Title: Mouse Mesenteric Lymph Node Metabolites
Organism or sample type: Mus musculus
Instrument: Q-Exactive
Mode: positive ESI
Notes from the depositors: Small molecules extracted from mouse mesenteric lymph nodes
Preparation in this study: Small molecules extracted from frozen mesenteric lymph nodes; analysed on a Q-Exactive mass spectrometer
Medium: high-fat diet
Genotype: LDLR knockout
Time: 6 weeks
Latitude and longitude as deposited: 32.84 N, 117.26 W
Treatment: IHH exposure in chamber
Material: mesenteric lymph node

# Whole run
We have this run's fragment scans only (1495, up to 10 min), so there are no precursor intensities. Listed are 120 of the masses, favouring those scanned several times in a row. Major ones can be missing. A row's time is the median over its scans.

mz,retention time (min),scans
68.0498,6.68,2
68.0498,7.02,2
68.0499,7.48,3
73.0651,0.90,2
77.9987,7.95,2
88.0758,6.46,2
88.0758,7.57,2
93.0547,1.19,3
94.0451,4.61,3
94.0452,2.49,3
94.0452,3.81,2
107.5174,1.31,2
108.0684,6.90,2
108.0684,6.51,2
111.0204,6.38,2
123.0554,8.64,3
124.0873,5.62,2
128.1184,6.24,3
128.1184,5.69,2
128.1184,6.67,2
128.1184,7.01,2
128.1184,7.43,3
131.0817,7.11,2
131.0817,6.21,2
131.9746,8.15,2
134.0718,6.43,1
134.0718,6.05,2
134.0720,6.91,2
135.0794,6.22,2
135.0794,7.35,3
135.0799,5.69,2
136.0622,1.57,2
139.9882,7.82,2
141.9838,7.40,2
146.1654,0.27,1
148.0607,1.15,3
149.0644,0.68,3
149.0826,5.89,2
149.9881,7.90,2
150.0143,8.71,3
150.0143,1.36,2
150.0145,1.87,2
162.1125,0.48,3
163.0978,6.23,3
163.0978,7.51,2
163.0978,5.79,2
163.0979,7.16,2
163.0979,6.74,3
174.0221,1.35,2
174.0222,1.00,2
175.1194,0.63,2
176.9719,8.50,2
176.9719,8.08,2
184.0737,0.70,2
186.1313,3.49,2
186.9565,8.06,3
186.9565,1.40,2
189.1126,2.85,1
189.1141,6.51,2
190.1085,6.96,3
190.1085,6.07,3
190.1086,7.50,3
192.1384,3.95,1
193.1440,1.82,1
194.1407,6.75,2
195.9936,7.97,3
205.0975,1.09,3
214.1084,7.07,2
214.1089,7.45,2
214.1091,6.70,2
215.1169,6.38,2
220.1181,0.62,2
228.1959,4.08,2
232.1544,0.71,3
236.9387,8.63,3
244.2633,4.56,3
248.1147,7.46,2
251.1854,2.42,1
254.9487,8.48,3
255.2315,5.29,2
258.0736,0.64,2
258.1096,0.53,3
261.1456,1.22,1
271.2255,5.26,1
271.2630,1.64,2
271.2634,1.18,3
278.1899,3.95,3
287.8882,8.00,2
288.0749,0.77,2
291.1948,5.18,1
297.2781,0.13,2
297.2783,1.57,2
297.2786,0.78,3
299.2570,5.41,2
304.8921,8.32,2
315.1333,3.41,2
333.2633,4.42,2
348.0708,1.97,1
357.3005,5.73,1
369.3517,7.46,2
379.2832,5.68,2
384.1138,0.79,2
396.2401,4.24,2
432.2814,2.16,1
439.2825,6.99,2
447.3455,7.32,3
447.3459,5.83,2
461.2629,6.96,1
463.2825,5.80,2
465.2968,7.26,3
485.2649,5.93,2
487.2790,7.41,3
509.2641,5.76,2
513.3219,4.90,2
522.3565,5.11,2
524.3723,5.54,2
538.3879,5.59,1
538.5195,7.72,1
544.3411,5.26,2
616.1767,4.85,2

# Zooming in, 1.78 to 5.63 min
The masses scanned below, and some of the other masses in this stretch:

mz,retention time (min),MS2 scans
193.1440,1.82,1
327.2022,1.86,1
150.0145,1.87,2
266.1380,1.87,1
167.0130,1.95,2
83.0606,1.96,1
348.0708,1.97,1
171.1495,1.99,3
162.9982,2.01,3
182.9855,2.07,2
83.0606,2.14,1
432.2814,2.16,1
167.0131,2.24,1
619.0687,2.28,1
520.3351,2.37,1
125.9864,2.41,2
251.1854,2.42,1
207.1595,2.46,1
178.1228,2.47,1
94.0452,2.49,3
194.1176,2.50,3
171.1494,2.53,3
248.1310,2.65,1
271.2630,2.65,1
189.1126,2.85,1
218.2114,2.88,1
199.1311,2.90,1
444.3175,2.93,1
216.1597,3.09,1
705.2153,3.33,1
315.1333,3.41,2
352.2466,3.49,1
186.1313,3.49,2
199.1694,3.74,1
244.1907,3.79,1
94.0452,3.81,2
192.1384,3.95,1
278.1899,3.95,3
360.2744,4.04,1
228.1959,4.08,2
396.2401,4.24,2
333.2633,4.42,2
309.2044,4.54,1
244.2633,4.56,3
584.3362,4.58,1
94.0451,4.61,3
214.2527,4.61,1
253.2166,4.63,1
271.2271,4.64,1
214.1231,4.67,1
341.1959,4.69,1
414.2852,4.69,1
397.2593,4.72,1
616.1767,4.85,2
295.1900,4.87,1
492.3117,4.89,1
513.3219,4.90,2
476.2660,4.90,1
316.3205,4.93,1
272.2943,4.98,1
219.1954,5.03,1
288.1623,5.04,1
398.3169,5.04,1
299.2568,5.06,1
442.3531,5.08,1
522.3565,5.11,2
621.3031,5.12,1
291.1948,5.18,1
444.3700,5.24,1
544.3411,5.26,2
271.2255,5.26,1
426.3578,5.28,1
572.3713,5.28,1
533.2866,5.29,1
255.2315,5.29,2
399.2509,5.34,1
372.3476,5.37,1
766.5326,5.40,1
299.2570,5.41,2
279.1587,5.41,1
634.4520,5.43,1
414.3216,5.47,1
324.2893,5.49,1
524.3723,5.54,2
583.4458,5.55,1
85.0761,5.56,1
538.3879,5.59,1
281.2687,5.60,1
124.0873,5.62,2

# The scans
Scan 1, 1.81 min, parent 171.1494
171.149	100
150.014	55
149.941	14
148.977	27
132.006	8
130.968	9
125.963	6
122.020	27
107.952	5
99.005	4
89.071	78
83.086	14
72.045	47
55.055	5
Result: Tentatively 3-Cyclohexyl-1,1-dimethylurea, CN(C)C(=O)NC1CCCCC1 (C9H18N2O, [M+H]+).

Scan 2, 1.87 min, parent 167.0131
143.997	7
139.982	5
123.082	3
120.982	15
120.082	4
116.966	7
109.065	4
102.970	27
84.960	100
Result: Likely inorganic or metal-containing ion. Confidence 0.80.

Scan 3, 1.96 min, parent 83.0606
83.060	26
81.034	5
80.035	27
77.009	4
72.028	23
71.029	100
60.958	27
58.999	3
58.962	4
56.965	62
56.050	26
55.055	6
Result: Best ion formula, uncertain: C4H7N2+. The call may need more than this one scan. Some main peaks are unassigned, so the spectrum may be mixed.

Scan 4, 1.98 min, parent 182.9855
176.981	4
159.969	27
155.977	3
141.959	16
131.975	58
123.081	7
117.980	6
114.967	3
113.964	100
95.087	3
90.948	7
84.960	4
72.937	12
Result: Likely inorganic or metal-containing ion. Confidence 0.80.

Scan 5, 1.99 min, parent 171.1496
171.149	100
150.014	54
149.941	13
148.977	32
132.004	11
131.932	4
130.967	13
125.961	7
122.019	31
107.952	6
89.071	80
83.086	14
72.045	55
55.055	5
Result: Tentatively 3-Cyclohexyl-1,1-dimethylurea, CN(C)C(=O)NC1CCCCC1 (C9H18N2O, [M+H]+).

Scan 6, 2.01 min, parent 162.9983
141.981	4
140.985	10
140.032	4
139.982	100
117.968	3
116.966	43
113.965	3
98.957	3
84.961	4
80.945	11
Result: Likely inorganic or metal-containing ion. Confidence 0.80.

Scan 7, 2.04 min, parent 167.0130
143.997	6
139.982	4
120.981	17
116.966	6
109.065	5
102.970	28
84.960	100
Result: Likely inorganic or metal-containing ion. Confidence 0.80.

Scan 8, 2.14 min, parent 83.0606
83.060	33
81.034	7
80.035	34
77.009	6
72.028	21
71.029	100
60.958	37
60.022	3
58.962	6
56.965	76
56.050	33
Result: Best ion formula, uncertain: C4H7N2+. The call may need more than this one scan. Some main peaks are unassigned, so the spectrum may be mixed.

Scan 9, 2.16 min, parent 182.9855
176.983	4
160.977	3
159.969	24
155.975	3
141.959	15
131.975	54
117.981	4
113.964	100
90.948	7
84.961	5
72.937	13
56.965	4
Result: Likely inorganic or metal-containing ion. Confidence 0.80.

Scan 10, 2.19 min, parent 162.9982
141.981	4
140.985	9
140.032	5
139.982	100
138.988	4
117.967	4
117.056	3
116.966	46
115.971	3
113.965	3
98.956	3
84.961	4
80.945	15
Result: Likely inorganic or metal-containing ion. Confidence 0.80.

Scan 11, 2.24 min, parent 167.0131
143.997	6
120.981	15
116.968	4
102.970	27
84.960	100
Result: Likely inorganic or metal-containing ion. Confidence 0.80.

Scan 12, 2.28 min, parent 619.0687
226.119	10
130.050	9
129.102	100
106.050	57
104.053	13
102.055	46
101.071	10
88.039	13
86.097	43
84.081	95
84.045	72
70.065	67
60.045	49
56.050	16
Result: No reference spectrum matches. Tentative formulas, best first: C25H19N2O17+ 0.09. Low-mass fragments fit 130.050 C5H8NO3+, 106.050 C3H8NO3+, 102.055 C4H8NO2+, 101.071 C4H9N2O+, 88.039 C3H6NO2+, 86.097 C5H12N+, 84.081 C5H10N+, 84.045 C4H6NO+, 70.065 C4H8N+, 60.045 C2H6NO+, 56.050 C3H6N+. Possible markers: 86.097 (leucine or isoleucine immonium), 84.081 (lysine or pipecolate immonium), 84.045 (glutamate or glutamine fragment).

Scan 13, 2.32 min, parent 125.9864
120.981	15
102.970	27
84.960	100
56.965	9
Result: Reads as calcium adduct ion (CaC3H4NO2+). Confidence 0.65.

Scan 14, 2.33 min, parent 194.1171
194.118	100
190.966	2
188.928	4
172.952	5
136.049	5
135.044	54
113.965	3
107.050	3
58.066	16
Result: Ion formula C11H16NO2+; adduct and structure open. This scan alone may not settle the call. Confidence 0.96.
Fragment ions: 58.066 = C3H8N+; 107.050 = C7H7O+ (C4H9NO lost); 135.044 = C8H7O2+ (C3H9N lost); 194.118 = precursor

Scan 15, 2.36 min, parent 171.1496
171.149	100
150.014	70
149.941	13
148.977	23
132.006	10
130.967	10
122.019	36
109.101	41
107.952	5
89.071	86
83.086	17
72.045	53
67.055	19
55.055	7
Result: Tentatively 3-Cyclohexyl-1,1-dimethylurea, CN(C)C(=O)NC1CCCCC1 (C9H18N2O, [M+H]+). Confidence 0.60.
Fragment ions: 55.055 = C4H7+; 67.055 = C5H7+; 72.045 = C3H6NO+ (C6H13N lost); 83.086 = C6H11+ (C3H8N2O lost); 89.071 = C3H9N2O+ (C6H10 lost); 109.101 = C8H13+ (CH6N2O lost); 171.149 = precursor
Structure candidates for C9H18N2O [M+H]+, most likely first: 3-Cyclohexyl-1,1-dimethylurea, CN(C)C(=O)NC1CCCCC1 (0.60); none of these (0.40)

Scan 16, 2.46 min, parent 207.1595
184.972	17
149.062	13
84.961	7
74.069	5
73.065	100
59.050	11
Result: Best ion formula, uncertain: C10H23O4+. Confidence 0.59.
Fragment ions: 59.050 = C3H7O+; 73.065 = C4H9O+
Structure candidates for C10H22O4 [M+H]+, most likely first: COCC(C)OCC(C)OCC(C)O (0.46); none of these (0.54)

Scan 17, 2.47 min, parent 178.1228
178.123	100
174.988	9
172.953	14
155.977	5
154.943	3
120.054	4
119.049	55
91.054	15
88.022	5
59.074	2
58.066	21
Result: Ion formula C11H16NO+; adduct and structure open. This scan alone may not settle the call. Confidence 0.97.
Fragment ions: 58.066 = C3H8N+; 91.054 = C7H7+ (C4H9NO lost); 119.049 = C8H7O+ (C3H9N lost); 178.123 = precursor
Structure candidates for C11H16NO [M]+, most likely first: (2-formylphenyl)methyl-trimethylazanium, C[N+](C)(C)Cc1ccccc1C=O (0.25); (3-formylphenyl)methyl-trimethylazanium, C[N+](C)(C)Cc1cccc(C=O)c1 (0.20); trimethyl(phenacyl)azanium, C[N+](C)(C)CC(=O)c1ccccc1 (0.09); none of these (0.46)

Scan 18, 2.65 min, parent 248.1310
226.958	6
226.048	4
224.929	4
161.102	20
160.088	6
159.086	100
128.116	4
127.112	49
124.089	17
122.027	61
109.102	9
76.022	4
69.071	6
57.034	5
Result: Likely formula C11H21NO3S ([M+H]+, ion C11H22NO3S+). This scan alone may not settle the call. Confidence 0.90.
Fragment ions: 57.034 = C3H5O+; 69.071 = C5H9+; 109.102 = C8H13+; 122.027 = C3H8NO2S+; 127.112 = C8H15O+

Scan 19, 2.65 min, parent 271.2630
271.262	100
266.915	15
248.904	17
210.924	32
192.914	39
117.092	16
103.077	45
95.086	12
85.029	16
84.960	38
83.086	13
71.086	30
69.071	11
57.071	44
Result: Best ion formula, uncertain: C17H35O2+. Confidence 0.90.
Fragment ions: 57.071 = C4H9+; 69.071 = C5H9+; 71.086 = C5H11+; 83.086 = C6H11+; 95.086 = C7H11+; 103.077 = C5H11O2+; 117.092 = C6H13O2+; 271.262 = precursor

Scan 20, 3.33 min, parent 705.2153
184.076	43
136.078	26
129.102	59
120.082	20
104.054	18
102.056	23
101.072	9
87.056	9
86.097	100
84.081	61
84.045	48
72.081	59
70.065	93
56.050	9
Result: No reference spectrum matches. Tentative formulas, best first: C33H38FN2O12S+ 0.81. If C33H38FN2O12S+: assigned ions: 136.078 C5H11FNO2+, 129.102 C6H13N2O+, 120.082 C5H11FNO+, 104.054 C4H10NS+, 102.056 C4H8NO2+, 101.072 C4H9N2O+, 87.056 C3H7N2O+, 86.097 C5H12N+, 84.081 C5H10N+, 84.045 C4H6NO+, 72.081 C4H10N+, 70.065 C4H8N+, 56.050 C3H6N+.

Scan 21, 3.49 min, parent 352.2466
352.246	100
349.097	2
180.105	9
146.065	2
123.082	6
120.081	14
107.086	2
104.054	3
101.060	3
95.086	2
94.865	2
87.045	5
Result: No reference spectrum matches. No confident formula. Low-mass fragments fit 120.081 C8H10N+, 107.086 C8H11+, 101.060 C5H9O2+, 95.086 C7H11+, 87.045 C4H7O2+. Possible markers: 120.081 (phenylalanine immonium).

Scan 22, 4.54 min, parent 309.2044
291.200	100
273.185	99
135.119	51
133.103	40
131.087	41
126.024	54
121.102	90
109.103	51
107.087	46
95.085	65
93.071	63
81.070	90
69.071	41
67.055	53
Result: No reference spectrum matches. No confident formula. Neutral losses: 2 H2O to 273.185. Low-mass fragments fit 121.102 C9H13+, 107.087 C8H11+, 95.085 C7H11+, 93.071 C7H9+, 81.070 C6H9+, 69.071 C5H9+, 67.055 C5H7+.

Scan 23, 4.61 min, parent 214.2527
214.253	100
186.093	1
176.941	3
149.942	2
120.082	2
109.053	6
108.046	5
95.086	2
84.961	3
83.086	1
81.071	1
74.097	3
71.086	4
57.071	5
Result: Likely formula C14H31N ([M+H]+, ion C14H32N+).

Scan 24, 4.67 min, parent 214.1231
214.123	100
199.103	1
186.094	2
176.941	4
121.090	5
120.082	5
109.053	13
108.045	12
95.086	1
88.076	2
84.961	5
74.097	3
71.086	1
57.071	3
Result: Likely formula C14H15NO ([M+H]+, ion C14H16NO+). This scan alone may not settle the call. Confidence 0.93.
Fragment ions: 57.071 = C4H9+; 71.086 = C5H11+; 88.076 = C4H10NO+; 95.086 = C7H11+; 108.045 = C6H6NO+; 109.053 = C6H7NO+•; 214.123 = precursor
Structure candidates for C14H15NO [M+H]+, most likely first: 4-(2,6-dimethylanilino)phenol, Cc1cccc(C)c1Nc1ccc(O)cc1 (0.11); 4-(3,5-dimethylanilino)phenol, Cc1cc(C)cc(Nc2ccc(O)cc2)c1 (0.07); 4-(3,4-dimethylanilino)phenol, Cc1ccc(Nc2ccc(O)cc2)cc1C (0.04); none of these (0.78)

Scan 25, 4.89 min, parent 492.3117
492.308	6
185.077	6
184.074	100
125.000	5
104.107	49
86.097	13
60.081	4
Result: A weak lead: LPC 16:2, C24H46NO7P, [M+H]+. Confidence 0.66.
Fragment ions: 60.081 = C3H10N+; 86.097 = C5H12N+; 104.107 = C5H14NO+; 125.000 = C2H6O4P+; 184.074 = C5H15NO4P+; 492.308 = precursor

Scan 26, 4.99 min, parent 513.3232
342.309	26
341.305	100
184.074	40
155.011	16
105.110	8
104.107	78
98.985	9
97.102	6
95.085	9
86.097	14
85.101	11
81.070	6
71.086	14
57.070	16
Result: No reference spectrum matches. No confident formula. Low-mass fragments fit 104.107 C5H14NO+, 97.102 C7H13+, 95.085 C7H11+, 86.097 C5H12N+, 85.101 C6H13+, 81.070 C6H9+, 71.086 C5H11+, 57.070 C4H9+. Possible markers: 104.107 (choline).

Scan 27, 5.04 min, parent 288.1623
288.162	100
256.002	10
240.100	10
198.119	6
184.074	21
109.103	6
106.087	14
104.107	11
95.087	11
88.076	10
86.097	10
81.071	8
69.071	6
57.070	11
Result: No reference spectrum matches. No confident formula. Low-mass fragments fit 106.087 C4H12NO2+, 104.107 C5H14NO+, 95.087 C7H11+, 88.076 C4H10NO+, 86.097 C5H12N+, 81.071 C6H9+, 69.071 C5H9+, 57.070 C4H9+. Possible markers: 104.107 (choline).

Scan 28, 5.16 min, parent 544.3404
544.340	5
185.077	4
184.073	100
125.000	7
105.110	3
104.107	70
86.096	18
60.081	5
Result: Best ion formula, uncertain: C26H52NNaO7P+. This ion alone may not settle the call. Confidence 0.86.
Fragment ions: 60.081 = C3H10N+; 86.096 = C5H12N+; 104.107 = C5H14NO+; 544.340 = precursor

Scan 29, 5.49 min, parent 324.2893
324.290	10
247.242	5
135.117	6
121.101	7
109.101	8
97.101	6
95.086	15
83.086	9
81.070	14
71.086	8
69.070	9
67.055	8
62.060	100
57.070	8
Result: A weak lead: NAE 18:2, C20H37NO2, [M+H]+. Confidence 0.68.
Fragment ions: 57.070 = C4H9+; 62.060 = C2H8NO+; 67.055 = C5H7+; 69.070 = C5H9+; 71.086 = C5H11+; 81.070 = C6H9+; 83.086 = C6H11+; 95.086 = C7H11+; 97.101 = C7H13+; 109.101 = C8H13+; 121.101 = C9H13+; 135.117 = C10H15+; 247.242 = C18H31+ (C2H7NO2 lost); 324.290 = precursor

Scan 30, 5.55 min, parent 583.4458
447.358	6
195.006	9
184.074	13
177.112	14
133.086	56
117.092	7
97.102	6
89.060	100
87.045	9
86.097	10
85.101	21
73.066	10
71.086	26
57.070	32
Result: [M+H]+ of C30H62O10; probably Polidocanol, CCCCCCCCCCCCOCCOCCOCCOCCOCCOCCOCCOCCOCCO or a near isomer. Confidence 0.84.
Fragment ions: 57.070 = C4H9+; 71.086 = C5H11+; 73.066 = C4H9O+; 85.101 = C6H13+; 87.045 = C4H7O2+; 89.060 = C4H9O2+; 97.102 = C7H13+; 133.086 = C6H13O3+; 177.112 = C8H17O4+

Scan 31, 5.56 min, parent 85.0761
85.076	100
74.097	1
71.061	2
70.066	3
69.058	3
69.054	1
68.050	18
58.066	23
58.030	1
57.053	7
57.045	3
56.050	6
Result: Likely formula C4H8N2 ([M+H]+, ion C4H9N2+). Confidence 0.86.
Fragment ions: 56.050 = C3H6N+ (CH3N lost); 57.045 = C2H5N2+ (C2H4 lost); 58.066 = C3H8N+ (HCN lost); 68.050 = C4H6N+ (NH3 lost); 71.061 = C3H7N2+ (CH2 lost); 85.076 = precursor

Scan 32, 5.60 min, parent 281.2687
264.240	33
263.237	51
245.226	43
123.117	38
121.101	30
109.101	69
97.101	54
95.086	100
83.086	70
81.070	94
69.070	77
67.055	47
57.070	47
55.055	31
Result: A weak lead: FA 18:2 amide, C18H33NO, [M+H]+. The selected precursor is its M+1 isotope peak. Confidence 0.62.

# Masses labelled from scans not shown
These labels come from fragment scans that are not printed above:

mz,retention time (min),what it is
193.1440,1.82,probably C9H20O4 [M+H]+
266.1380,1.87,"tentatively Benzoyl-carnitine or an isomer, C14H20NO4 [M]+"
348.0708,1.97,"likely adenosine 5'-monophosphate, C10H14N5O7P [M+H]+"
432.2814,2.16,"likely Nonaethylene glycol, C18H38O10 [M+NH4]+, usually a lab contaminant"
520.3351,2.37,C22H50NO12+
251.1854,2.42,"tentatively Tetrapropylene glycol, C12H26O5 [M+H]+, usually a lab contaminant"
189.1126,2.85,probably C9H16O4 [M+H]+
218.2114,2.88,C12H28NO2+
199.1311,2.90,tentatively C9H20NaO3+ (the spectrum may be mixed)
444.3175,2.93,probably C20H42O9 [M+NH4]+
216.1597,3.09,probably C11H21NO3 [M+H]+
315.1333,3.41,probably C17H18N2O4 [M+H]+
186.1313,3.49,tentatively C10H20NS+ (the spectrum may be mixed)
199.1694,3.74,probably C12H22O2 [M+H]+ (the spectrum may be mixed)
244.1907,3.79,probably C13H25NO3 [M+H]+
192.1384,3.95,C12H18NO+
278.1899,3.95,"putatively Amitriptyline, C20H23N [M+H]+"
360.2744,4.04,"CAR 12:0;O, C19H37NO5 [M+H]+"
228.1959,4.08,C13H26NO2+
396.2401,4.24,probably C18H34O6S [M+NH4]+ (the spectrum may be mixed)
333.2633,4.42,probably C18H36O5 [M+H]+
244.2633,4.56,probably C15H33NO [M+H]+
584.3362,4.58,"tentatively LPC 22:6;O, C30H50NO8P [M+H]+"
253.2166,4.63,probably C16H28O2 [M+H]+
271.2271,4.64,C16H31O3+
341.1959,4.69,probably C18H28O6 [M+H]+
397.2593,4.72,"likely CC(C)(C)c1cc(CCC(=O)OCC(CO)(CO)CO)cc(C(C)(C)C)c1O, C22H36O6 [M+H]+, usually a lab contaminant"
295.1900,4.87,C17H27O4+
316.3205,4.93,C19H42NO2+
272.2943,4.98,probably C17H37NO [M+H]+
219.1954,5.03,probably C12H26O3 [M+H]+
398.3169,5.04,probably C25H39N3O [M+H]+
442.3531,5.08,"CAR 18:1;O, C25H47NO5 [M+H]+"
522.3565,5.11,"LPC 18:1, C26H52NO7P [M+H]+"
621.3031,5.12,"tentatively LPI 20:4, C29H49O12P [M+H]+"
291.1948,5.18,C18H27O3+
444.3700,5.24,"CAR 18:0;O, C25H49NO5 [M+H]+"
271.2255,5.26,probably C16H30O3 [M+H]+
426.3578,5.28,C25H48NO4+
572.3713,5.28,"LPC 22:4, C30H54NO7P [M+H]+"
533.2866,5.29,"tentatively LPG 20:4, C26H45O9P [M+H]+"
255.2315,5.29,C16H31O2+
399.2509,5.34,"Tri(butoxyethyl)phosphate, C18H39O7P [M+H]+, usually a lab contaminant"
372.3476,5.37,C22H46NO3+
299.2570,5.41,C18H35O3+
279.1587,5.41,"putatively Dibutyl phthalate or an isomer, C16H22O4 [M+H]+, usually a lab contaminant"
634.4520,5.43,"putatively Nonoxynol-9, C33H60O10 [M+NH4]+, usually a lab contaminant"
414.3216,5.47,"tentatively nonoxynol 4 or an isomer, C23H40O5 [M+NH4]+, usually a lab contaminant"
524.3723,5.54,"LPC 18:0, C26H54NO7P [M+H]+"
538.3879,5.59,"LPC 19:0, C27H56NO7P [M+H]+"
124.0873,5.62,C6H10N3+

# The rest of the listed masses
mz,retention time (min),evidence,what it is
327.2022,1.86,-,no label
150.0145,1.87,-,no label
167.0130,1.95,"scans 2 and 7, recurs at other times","probably an inorganic or metal-containing ion (perhaps background, or a peak's tail)"
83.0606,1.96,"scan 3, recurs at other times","tentatively C4H7N2+ (the spectrum may be mixed) (perhaps background, or a peak's tail)"
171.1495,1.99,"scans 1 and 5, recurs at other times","tentatively 3-Cyclohexyl-1,1-dimethylurea, C9H18N2O [M+H]+ (perhaps background, or a peak's tail)"
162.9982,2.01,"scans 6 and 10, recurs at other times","probably an inorganic or metal-containing ion (perhaps background, or a peak's tail)"
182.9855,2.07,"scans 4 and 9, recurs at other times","probably an inorganic or metal-containing ion (perhaps background, or a peak's tail)"
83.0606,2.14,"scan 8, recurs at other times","tentatively C4H7N2+ (the spectrum may be mixed) (perhaps background, or a peak's tail)"
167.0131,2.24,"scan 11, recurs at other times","probably an inorganic or metal-containing ion (perhaps background, or a peak's tail)"
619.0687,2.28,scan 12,no label
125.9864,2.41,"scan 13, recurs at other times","probably a calcium adduct ion (perhaps background, or a peak's tail)"
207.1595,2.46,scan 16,tentatively C10H23O4+
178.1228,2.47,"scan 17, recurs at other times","probably C11H16NO+ (perhaps background, or a peak's tail)"
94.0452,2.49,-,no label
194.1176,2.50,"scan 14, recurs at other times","probably C11H16NO2+ (perhaps background, or a peak's tail)"
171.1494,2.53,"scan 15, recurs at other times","tentatively 3-Cyclohexyl-1,1-dimethylurea, C9H18N2O [M+H]+ (perhaps background, or a peak's tail)"
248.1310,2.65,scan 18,probably C11H21NO3S [M+H]+
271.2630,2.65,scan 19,tentatively C17H35O2+
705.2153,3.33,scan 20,no label
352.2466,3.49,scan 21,no label
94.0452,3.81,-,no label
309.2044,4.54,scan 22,no label
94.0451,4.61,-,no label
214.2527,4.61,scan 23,probably C14H31N [M+H]+
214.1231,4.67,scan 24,probably C14H15NO [M+H]+
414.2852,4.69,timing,"probably [M+NH4]+ of the molecule that gives 397.2593 (C22H36O6), usually a lab contaminant"
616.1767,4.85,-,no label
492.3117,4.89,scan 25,"tentatively LPC 16:2, C24H46NO7P [M+H]+"
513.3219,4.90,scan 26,no label
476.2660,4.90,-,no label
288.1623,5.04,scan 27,no label
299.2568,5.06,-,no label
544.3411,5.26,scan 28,tentatively C26H52NNaO7P+
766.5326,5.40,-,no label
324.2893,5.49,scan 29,"tentatively NAE 18:2, C20H37NO2 [M+H]+"
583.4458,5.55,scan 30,"likely Polidocanol or an isomer, C30H62O10 [M+H]+, usually a lab contaminant"
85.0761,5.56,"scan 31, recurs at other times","probably C4H8N2 [M+H]+ (perhaps background, or a peak's tail)"
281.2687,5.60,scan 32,perhaps an isotope peak of C18H34NO+

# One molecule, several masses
- At 4.72 min, 2 masses probably come from one molecule, likely CC(C)(C)c1cc(CCC(=O)OCC(CO)(CO)CO)cc(C(C)(C)C)c1O (C22H36O6), usually a lab contaminant: 397.2593 [M+H]+ and 414.2852 [M+NH4]+.